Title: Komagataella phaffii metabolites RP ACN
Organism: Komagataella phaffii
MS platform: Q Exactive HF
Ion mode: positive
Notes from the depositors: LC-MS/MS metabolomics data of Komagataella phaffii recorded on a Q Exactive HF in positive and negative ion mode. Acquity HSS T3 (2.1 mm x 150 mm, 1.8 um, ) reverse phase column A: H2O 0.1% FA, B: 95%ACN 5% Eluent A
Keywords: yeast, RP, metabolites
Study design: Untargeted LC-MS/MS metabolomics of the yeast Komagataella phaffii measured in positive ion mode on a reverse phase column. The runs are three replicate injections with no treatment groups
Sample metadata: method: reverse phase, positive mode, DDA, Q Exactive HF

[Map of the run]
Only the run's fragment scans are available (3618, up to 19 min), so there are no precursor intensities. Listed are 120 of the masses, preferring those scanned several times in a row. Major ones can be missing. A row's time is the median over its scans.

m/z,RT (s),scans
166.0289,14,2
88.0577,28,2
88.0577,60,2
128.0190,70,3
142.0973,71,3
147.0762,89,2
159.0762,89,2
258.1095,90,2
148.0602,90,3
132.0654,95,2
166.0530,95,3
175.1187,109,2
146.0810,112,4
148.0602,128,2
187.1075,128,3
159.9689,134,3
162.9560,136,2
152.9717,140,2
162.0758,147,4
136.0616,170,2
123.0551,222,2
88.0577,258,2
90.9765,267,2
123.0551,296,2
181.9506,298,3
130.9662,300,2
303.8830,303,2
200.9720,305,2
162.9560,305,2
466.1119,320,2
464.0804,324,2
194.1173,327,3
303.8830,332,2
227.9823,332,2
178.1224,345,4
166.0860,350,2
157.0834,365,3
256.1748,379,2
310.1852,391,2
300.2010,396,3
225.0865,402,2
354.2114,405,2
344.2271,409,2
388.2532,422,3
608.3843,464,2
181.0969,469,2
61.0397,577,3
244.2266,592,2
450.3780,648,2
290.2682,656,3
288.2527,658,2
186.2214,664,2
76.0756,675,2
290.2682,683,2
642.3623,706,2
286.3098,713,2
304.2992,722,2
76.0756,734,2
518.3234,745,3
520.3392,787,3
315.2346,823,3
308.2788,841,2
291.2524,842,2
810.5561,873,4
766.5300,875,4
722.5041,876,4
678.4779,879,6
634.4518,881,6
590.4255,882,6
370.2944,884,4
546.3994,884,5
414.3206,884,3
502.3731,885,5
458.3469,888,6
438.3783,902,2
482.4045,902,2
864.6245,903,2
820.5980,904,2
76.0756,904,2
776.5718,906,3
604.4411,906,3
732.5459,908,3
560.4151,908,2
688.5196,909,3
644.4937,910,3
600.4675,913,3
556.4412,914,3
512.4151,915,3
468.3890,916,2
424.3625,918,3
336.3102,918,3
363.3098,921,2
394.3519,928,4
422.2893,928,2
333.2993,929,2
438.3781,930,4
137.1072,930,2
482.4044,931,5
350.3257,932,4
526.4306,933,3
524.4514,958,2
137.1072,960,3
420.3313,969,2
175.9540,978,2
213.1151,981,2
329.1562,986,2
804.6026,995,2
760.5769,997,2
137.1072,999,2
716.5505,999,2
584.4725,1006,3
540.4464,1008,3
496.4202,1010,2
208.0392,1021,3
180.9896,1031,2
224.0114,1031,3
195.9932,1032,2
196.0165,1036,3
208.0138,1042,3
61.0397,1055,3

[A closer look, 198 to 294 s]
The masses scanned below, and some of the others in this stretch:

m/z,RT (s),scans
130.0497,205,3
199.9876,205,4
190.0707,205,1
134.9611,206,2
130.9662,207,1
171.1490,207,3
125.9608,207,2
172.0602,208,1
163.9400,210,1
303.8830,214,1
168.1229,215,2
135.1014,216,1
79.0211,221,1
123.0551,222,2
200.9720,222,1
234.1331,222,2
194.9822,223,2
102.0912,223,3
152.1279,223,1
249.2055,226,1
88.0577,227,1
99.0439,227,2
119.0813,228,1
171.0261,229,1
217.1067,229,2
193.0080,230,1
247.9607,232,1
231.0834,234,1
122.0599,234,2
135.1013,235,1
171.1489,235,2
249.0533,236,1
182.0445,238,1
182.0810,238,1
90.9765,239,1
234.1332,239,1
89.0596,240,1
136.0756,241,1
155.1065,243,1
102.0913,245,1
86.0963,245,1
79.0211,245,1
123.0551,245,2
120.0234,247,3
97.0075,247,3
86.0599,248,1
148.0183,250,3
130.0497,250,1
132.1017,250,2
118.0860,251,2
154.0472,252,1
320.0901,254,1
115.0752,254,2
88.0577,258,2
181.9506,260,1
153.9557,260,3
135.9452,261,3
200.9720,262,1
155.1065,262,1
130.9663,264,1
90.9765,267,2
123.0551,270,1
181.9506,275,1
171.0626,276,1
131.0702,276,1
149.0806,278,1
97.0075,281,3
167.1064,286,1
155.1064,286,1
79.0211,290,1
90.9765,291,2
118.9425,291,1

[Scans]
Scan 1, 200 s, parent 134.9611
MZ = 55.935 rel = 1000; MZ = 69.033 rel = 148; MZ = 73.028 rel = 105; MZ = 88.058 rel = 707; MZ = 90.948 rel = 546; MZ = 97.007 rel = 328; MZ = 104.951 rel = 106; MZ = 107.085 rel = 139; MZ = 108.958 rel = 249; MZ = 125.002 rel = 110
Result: Probably not a sample metabolite as such: iron adduct ion, FeCH5NO3+.

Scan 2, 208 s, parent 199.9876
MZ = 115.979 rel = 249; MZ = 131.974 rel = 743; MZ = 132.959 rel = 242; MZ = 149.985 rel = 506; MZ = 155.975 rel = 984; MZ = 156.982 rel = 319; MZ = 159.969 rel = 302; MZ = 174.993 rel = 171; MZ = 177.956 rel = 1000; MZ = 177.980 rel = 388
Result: Reads as inorganic or metal-containing ion.

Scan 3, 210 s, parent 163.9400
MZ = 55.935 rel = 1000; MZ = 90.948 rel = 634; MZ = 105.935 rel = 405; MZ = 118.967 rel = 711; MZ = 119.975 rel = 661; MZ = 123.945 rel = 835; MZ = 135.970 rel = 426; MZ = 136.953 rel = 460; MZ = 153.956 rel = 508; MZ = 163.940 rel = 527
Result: Reads as inorganic or metal-containing ion.

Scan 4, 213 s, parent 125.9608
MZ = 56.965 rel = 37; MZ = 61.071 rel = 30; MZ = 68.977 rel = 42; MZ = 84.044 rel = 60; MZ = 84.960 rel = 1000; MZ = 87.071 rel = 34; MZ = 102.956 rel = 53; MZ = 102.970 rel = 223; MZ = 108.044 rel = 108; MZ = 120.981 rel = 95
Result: Reads as inorganic or metal-containing ion.

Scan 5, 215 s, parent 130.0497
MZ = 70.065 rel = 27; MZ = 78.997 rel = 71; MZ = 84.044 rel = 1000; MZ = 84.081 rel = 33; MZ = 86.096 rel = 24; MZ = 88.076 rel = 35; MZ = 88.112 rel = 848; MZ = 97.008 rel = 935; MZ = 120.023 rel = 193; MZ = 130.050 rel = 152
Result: Likely formula C5H7NO3 ([M+H]+, ion C5H8NO3+).

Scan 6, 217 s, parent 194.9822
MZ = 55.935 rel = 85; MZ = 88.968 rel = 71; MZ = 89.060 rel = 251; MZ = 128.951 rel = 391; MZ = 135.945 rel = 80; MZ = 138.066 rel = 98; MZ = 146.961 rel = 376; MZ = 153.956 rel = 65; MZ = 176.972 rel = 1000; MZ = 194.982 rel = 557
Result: Reads as inorganic or metal-containing ion.

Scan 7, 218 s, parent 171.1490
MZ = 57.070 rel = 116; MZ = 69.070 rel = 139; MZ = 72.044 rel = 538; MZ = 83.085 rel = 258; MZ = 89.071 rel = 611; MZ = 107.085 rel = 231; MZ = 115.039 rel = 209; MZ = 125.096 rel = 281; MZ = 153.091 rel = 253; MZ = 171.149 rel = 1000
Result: Likely formula C9H18N2O ([M+H]+, ion C9H19N2O+).
Assigned peaks:
- m/z 171.149 C9H19N2O+ precursor
- m/z 125.096 C8H13O+
- m/z 107.085 C8H11+
- m/z 89.071 C3H9N2O+
- m/z 83.085 C6H11+
- m/z 72.044 C3H6NO+
- m/z 69.070 C5H9+
- m/z 57.070 C4H9+
Possible structures for C9H18N2O [M+H]+ (probability):
- 3-Cyclohexyl-1,1-dimethylurea, CN(C)C(=O)NC1CCCCC1: 0.48
- N,N,4,4,6-pentamethyl-5,6-dihydro-1,3-oxazin-2-amine, CC1CC(C)(C)N=C(N(C)C)O1: 0.04
- other: 0.48

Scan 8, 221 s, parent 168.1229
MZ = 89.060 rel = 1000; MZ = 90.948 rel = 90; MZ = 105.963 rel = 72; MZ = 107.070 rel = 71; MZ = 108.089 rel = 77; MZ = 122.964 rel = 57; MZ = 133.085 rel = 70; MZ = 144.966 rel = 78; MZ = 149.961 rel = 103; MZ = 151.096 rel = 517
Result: The ion is C6H18NO4+. Another ion of the same compound would help confirm this.
Assigned peaks:
- m/z 151.096 C6H15O4+
- m/z 133.085 C6H13O3+
- m/z 107.070 C4H11O3+
- m/z 89.060 C4H9O2+

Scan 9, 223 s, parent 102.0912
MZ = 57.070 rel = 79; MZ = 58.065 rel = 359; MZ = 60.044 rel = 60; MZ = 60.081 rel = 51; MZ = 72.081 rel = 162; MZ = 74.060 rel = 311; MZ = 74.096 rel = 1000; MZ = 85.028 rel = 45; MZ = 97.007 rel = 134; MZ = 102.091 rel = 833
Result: The ion is C5H12NO+.
Assigned peaks:
- m/z 102.091 C5H12NO+ precursor
- m/z 74.096 C4H12N+
- m/z 74.060 C3H8NO+
- m/z 72.081 C4H10N+
- m/z 60.081 C3H10N+
- m/z 60.044 C2H6NO+
- m/z 58.065 C3H8N+
- m/z 57.070 C4H9+

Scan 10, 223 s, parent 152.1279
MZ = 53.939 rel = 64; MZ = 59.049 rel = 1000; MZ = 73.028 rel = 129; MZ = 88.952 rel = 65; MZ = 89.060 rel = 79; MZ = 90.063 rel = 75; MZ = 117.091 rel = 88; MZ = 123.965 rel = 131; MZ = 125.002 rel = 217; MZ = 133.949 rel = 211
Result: Likely formula C6H14O3 ([M+NH4]+, ion C6H18NO3+).
Assigned peaks:
- m/z 117.091 C6H13O2+
- m/z 89.060 C4H9O2+
- m/z 73.028 C3H5O2+
- m/z 59.049 C3H7O+
Possible structures for C6H14O3 [M+NH4]+ (probability):
- 1,1'-oxydi-2-propanol, CC(O)COCC(C)O: 0.07
- Diglyme, COCCOCCOC: 0.04
- other: 0.89

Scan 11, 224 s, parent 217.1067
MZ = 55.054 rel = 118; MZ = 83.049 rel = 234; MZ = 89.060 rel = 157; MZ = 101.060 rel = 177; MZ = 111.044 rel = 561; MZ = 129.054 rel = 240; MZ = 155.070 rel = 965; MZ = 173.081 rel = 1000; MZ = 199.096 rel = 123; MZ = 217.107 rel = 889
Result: The ion is C10H17O5+.
Assigned peaks:
- m/z 217.107 C10H17O5+ precursor
- m/z 199.096 C10H15O4+
- m/z 173.081 C8H13O4+
- m/z 155.070 C8H11O3+
- m/z 129.054 C6H9O3+
- m/z 111.044 C6H7O2+
- m/z 101.060 C5H9O2+
- m/z 89.060 C4H9O2+
- m/z 83.049 C5H7O+
- m/z 55.054 C4H7+

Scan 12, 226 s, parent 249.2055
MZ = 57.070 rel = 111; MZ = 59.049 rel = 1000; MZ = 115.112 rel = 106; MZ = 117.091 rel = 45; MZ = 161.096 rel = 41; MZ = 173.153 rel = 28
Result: Likely formula C13H28O4 ([M+H]+, ion C13H29O4+).
Assigned peaks:
- m/z 117.091 C6H13O2+
- m/z 115.112 C7H15O+
- m/z 59.049 C3H7O+
- m/z 57.070 C4H9+
Possible structures for C13H28O4 [M+H]+ (probability):
- Tri(propylene glycol) butyl ether, CCCCOCC(C)OCC(C)OCC(C)O: 0.11
- 2-[2-(2-butoxypropoxy)propoxy]propan-1-ol, CCCCOC(C)COC(C)COC(C)CO: 0.04
- 3-[3-(3-butoxypropoxy)propoxy]propan-1-ol, CCCCOCCCOCCCOCCCO: 0.03
- other: 0.82

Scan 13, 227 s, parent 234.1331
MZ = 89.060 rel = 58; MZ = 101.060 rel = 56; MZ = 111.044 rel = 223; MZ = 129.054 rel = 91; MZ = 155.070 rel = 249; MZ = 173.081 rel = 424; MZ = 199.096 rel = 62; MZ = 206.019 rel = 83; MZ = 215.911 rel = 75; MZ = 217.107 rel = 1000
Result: The ion is C10H20NO5+.
Assigned peaks:
- m/z 217.107 C10H17O5+
- m/z 199.096 C10H15O4+
- m/z 173.081 C8H13O4+
- m/z 155.070 C8H11O3+
- m/z 129.054 C6H9O3+
- m/z 111.044 C6H7O2+
- m/z 101.060 C5H9O2+
- m/z 89.060 C4H9O2+

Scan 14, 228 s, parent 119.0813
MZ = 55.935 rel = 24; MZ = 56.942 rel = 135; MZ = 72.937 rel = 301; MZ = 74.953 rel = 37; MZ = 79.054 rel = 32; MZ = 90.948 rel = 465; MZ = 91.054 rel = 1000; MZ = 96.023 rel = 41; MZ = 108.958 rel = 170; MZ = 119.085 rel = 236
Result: Tentative composition C4H11N2O2+. This spectrum alone may not be enough to confirm it. Much of the strong signal is not assigned to this ion.

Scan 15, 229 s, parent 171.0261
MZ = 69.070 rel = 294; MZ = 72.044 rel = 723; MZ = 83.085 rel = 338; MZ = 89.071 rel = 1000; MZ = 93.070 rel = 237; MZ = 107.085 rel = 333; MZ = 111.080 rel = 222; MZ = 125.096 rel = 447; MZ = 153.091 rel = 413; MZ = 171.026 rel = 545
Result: Tentative composition C5H8NaO5+. Much of the strong signal is not assigned to this ion.

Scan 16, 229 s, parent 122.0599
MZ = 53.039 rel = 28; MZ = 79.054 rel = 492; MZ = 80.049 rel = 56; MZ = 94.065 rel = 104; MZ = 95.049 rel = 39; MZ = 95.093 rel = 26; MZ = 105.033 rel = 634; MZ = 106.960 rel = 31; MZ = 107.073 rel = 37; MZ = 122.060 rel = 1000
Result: The ion is C7H8NO+.
Assigned peaks:
- m/z 122.060 C7H8NO+ precursor
- m/z 105.033 C7H5O+
- m/z 95.049 C6H7O+
- m/z 94.065 C6H8N+
- m/z 80.049 C5H6N+
- m/z 79.054 C6H7+
- m/z 53.039 C4H5+

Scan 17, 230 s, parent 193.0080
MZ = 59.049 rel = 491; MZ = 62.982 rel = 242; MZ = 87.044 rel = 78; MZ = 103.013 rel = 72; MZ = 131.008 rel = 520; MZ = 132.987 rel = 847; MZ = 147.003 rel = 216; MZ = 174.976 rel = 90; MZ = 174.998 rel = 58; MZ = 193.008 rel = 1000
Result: Mass differences fit CH2O2 to 147.003, C2H4O2 to 132.987. Ranked ion formulas (unconfirmed): C6H10O3PS+, score 0.40. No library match.

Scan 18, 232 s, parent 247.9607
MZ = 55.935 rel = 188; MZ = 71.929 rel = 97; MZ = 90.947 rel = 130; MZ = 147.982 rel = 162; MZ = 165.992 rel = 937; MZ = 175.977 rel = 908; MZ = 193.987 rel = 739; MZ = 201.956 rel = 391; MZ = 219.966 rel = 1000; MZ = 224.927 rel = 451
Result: Reads as inorganic or metal-containing ion.

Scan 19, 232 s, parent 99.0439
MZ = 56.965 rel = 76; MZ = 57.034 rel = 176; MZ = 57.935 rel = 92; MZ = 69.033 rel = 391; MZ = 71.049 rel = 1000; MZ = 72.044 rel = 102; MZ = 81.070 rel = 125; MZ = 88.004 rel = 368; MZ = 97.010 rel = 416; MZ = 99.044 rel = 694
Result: Likely formula C5H6O2 ([M+H]+, ion C5H7O2+).
Assigned peaks:
- m/z 99.044 C5H7O2+ precursor
- m/z 71.049 C4H7O+
- m/z 69.033 C4H5O+
- m/z 57.034 C3H5O+

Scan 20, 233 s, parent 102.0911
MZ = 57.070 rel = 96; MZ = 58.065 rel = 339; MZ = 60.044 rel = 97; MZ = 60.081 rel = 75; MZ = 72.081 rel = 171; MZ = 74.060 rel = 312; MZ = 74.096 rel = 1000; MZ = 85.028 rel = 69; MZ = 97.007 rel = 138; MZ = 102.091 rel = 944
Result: The ion is C5H12NO+.
Assigned peaks:
- m/z 102.091 C5H12NO+ precursor
- m/z 74.096 C4H12N+
- m/z 74.060 C3H8NO+
- m/z 72.081 C4H10N+
- m/z 60.081 C3H10N+
- m/z 60.044 C2H6NO+
- m/z 58.065 C3H8N+
- m/z 57.070 C4H9+

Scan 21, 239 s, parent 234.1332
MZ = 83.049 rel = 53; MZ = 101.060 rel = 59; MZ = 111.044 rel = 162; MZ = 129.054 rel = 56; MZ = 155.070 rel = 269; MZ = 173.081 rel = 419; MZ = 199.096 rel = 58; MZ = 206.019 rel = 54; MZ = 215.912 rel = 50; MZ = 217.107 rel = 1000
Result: The ion is C10H20NO5+.
Assigned peaks:
- m/z 217.107 C10H17O5+
- m/z 199.096 C10H15O4+
- m/z 173.081 C8H13O4+
- m/z 155.070 C8H11O3+
- m/z 129.054 C6H9O3+
- m/z 111.044 C6H7O2+
- m/z 101.060 C5H9O2+
- m/z 83.049 C5H7O+

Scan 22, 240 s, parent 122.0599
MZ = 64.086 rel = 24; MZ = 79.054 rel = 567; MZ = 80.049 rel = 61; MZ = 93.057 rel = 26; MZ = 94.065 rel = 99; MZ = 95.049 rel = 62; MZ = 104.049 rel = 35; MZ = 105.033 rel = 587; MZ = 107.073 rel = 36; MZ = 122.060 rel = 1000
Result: The ion is C7H8NO+.
Assigned peaks:
- m/z 122.060 C7H8NO+ precursor
- m/z 105.033 C7H5O+
- m/z 104.049 C7H6N+
- m/z 95.049 C6H7O+
- m/z 94.065 C6H8N+
- m/z 80.049 C5H6N+
- m/z 79.054 C6H7+

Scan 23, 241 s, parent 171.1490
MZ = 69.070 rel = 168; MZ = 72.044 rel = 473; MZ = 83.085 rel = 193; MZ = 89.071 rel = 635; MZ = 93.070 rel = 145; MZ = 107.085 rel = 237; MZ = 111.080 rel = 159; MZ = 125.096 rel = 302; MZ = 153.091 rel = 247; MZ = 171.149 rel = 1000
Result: Likely formula C9H18N2O ([M+H]+, ion C9H19N2O+).
Assigned peaks:
- m/z 171.149 C9H19N2O+ precursor
- m/z 125.096 C8H13O+
- m/z 111.080 C7H11O+
- m/z 107.085 C8H11+
- m/z 93.070 C7H9+
- m/z 89.071 C3H9N2O+
- m/z 83.085 C6H11+
- m/z 72.044 C3H6NO+
- m/z 69.070 C5H9+
Possible structures for C9H18N2O [M+H]+ (probability):
- 3-Cyclohexyl-1,1-dimethylurea, CN(C)C(=O)NC1CCCCC1: 0.11
- other: 0.89

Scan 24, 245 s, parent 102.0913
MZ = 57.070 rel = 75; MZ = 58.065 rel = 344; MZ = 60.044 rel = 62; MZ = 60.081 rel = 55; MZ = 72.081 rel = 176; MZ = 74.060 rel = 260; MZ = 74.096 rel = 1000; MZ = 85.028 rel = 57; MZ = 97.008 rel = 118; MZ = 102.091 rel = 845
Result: The ion is C5H12NO+.
Assigned peaks:
- m/z 102.091 C5H12NO+ precursor
- m/z 74.096 C4H12N+
- m/z 74.060 C3H8NO+
- m/z 72.081 C4H10N+
- m/z 60.081 C3H10N+
- m/z 60.044 C2H6NO+
- m/z 58.065 C3H8N+
- m/z 57.070 C4H9+

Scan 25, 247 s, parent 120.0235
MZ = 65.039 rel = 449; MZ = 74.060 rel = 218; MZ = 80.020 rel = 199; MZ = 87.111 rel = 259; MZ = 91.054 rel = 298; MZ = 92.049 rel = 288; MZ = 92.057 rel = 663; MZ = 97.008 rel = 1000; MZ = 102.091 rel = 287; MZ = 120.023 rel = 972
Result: Formula: undetermined. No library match.

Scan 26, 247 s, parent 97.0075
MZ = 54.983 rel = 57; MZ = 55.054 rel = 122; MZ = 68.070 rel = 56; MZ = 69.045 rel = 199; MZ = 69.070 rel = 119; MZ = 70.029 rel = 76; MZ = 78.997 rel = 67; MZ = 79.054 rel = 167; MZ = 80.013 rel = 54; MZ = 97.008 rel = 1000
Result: Mass differences fit H2O to 78.997. Formula: undetermined. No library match.

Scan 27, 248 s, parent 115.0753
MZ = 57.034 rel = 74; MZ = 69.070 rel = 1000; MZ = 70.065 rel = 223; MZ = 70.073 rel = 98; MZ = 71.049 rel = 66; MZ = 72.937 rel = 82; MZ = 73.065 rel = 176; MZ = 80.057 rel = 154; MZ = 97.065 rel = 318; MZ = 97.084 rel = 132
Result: Mass differences fit H2O to 97.065, C2H2O to 73.065, CH2O2 to 69.070. Small ions: 97.065 C6H9O+, 73.065 C4H9O+, 71.049 C4H7O+, 70.065 C4H8N+, 69.070 C5H9+, 57.034 C3H5O+. Commonly read as 70.065 (proline immonium), though other structures fit. Formula: undetermined. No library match.

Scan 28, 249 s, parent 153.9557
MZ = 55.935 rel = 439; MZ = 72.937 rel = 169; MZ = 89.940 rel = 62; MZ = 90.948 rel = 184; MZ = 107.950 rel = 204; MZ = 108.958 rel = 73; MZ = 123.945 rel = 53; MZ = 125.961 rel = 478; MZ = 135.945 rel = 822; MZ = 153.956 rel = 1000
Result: Probably not a sample metabolite as such: iron adduct ion, FeC2H5NO2Na+.

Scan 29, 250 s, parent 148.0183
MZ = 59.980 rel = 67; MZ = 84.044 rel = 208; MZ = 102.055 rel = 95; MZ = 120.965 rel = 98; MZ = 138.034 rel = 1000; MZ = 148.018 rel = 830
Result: Formula: undetermined. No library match.

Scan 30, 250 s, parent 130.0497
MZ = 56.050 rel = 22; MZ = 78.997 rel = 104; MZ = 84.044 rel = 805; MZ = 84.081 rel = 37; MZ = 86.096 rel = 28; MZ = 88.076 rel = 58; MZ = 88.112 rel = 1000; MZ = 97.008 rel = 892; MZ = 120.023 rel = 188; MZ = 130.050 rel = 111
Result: Likely formula C5H7NO3 ([M+H]+, ion C5H8NO3+).

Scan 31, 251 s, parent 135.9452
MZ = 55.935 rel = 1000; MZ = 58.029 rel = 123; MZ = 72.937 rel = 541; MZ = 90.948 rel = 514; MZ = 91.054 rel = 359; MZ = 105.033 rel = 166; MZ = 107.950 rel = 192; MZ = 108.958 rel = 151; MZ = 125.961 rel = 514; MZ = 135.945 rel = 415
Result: Reads as inorganic or metal-containing ion.

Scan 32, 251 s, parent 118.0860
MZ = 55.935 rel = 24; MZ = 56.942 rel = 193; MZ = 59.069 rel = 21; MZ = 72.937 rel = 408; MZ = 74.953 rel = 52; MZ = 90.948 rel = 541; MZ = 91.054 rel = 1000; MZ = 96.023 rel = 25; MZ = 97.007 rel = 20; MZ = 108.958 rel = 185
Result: Tentative composition C5H12NO2+. Much of the strong signal is not assigned to this ion.

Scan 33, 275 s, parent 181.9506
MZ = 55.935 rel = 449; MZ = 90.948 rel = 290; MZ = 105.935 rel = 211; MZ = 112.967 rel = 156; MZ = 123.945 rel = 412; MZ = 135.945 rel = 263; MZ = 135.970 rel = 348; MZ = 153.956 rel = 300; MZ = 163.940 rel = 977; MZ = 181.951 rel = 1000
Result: Reads as inorganic or metal-containing ion.

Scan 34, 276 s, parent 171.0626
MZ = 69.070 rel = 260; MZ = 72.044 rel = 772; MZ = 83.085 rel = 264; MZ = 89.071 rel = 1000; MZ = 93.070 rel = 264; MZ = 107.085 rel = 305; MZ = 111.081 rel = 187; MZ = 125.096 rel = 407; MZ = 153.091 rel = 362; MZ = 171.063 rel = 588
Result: Likely formula C6H12O4 ([M+Na]+, ion C6H12NaO4+).

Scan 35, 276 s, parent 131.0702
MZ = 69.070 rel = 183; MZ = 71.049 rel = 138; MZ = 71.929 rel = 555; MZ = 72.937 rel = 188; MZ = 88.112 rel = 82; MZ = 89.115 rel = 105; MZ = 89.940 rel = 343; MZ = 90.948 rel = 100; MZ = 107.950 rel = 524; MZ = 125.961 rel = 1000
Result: Reads as inorganic or metal-containing ion.

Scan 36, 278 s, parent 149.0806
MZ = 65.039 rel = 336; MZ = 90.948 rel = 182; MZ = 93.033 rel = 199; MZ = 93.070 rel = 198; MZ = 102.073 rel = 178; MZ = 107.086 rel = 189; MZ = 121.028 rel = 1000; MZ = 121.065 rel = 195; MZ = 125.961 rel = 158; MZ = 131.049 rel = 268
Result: Comes out with scan 34, and together they fit one molecule, C6H12O4, as [M+Na]+ there and [M+H]+ here. The ion is then C6H13O4+.

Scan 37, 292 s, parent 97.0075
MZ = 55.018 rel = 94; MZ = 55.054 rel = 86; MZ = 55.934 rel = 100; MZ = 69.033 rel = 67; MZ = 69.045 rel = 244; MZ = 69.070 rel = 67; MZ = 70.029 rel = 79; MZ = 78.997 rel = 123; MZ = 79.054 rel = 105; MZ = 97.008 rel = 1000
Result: Mass differences fit H2O to 78.997. Formula: undetermined. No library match.

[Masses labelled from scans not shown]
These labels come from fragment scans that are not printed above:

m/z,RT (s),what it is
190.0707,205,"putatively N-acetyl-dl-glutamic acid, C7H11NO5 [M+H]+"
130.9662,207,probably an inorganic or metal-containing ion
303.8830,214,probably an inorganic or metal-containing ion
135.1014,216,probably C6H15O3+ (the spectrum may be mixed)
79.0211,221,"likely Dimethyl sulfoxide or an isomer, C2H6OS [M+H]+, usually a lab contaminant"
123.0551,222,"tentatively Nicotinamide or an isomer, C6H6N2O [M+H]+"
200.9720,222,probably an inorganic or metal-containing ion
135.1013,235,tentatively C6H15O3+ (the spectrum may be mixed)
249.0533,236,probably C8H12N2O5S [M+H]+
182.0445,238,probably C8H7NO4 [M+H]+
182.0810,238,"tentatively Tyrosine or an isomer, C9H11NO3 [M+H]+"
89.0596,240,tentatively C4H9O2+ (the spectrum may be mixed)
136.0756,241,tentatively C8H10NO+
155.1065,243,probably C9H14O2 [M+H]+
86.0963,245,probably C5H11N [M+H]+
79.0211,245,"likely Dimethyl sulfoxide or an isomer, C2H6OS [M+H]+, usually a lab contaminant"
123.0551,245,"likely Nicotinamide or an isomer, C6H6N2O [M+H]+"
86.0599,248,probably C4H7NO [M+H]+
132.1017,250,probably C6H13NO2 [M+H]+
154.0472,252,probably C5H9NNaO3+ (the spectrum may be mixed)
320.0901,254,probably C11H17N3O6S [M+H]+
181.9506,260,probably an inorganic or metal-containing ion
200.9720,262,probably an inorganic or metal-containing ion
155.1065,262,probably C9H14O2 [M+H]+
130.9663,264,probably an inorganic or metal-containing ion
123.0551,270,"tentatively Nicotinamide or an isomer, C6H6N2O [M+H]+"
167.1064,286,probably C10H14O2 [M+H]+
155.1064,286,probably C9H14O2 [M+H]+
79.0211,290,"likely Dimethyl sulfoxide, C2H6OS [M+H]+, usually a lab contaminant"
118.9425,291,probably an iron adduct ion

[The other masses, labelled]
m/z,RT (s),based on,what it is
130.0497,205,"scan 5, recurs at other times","probably C5H7NO3 [M+H]+ (perhaps background, or a peak's tail)"
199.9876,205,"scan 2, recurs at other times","probably an inorganic or metal-containing ion (perhaps background, or a peak's tail)"
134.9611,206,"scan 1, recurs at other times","probably an iron adduct ion (perhaps background, or a peak's tail)"
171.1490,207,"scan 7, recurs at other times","probably C9H18N2O [M+H]+ (perhaps background, or a peak's tail)"
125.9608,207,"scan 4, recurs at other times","probably an inorganic or metal-containing ion (perhaps background, or a peak's tail)"
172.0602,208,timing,probably [M+H-H2O]+ of the molecule that gives 190.0707 (putatively N-acetyl-dl-glutamic acid)
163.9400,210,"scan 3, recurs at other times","probably an inorganic or metal-containing ion (perhaps background, or a peak's tail)"
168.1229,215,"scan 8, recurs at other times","probably C6H18NO4+ (perhaps background, or a peak's tail)"
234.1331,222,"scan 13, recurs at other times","C10H20NO5+ (perhaps background, or a peak's tail)"
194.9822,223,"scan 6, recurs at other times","probably an inorganic or metal-containing ion (perhaps background, or a peak's tail)"
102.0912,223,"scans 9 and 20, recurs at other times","C5H12NO+ (perhaps background, or a peak's tail)"
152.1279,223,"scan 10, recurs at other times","probably C6H14O3 [M+NH4]+ (perhaps background, or a peak's tail)"
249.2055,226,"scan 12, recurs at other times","probably C13H28O4 [M+H]+ (perhaps background, or a peak's tail)"
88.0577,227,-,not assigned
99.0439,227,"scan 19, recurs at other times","probably C5H6O2 [M+H]+ (perhaps background, or a peak's tail)"
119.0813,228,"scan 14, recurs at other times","tentatively C4H11N2O2+ (the spectrum may be mixed) (perhaps background, or a peak's tail)"
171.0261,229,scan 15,tentatively C5H8NaO5+ (the spectrum may be mixed)
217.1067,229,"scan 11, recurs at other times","C10H17O5+ (perhaps background, or a peak's tail)"
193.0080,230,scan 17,not assigned
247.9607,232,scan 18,probably an inorganic or metal-containing ion
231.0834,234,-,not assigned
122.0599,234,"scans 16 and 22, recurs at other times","C7H8NO+ (perhaps background, or a peak's tail)"
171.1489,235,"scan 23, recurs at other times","probably C9H18N2O [M+H]+ (perhaps background, or a peak's tail)"
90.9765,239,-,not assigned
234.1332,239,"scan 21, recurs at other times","C10H20NO5+ (perhaps background, or a peak's tail)"
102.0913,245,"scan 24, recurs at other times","C5H12NO+ (perhaps background, or a peak's tail)"
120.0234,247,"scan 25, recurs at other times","not assigned (perhaps background, or a peak's tail)"
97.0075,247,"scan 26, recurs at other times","not assigned (perhaps background, or a peak's tail)"
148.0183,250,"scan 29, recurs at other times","not assigned (perhaps background, or a peak's tail)"
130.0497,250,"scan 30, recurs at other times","probably C5H7NO3 [M+H]+ (perhaps background, or a peak's tail)"
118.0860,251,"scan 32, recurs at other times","tentatively C5H12NO2+ (the spectrum may be mixed) (perhaps background, or a peak's tail)"
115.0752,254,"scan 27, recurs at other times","not assigned (perhaps background, or a peak's tail)"
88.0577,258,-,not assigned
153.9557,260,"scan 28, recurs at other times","probably an iron adduct ion (perhaps background, or a peak's tail)"
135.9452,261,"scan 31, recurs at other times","probably an inorganic or metal-containing ion (perhaps background, or a peak's tail)"
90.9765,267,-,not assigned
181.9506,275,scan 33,probably an inorganic or metal-containing ion
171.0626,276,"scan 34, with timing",probably [M+Na]+ of the molecule that gives 149.0806 (C6H12O4)
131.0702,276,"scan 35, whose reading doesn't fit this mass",not assigned
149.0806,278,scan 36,probably C6H12O4 [M+H]+
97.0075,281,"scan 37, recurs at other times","not assigned (perhaps background, or a peak's tail)"
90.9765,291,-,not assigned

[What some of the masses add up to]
- At 205 s, 2 masses probably come from one molecule, putatively N-acetyl-dl-glutamic acid (C7H11NO5): 190.0707 [M+H]+ and 172.0602 [M+H-H2O]+.
- At 278 s, 2 masses probably come from one molecule, C6H12O4: 149.0806 [M+H]+ and 171.0626 [M+Na]+.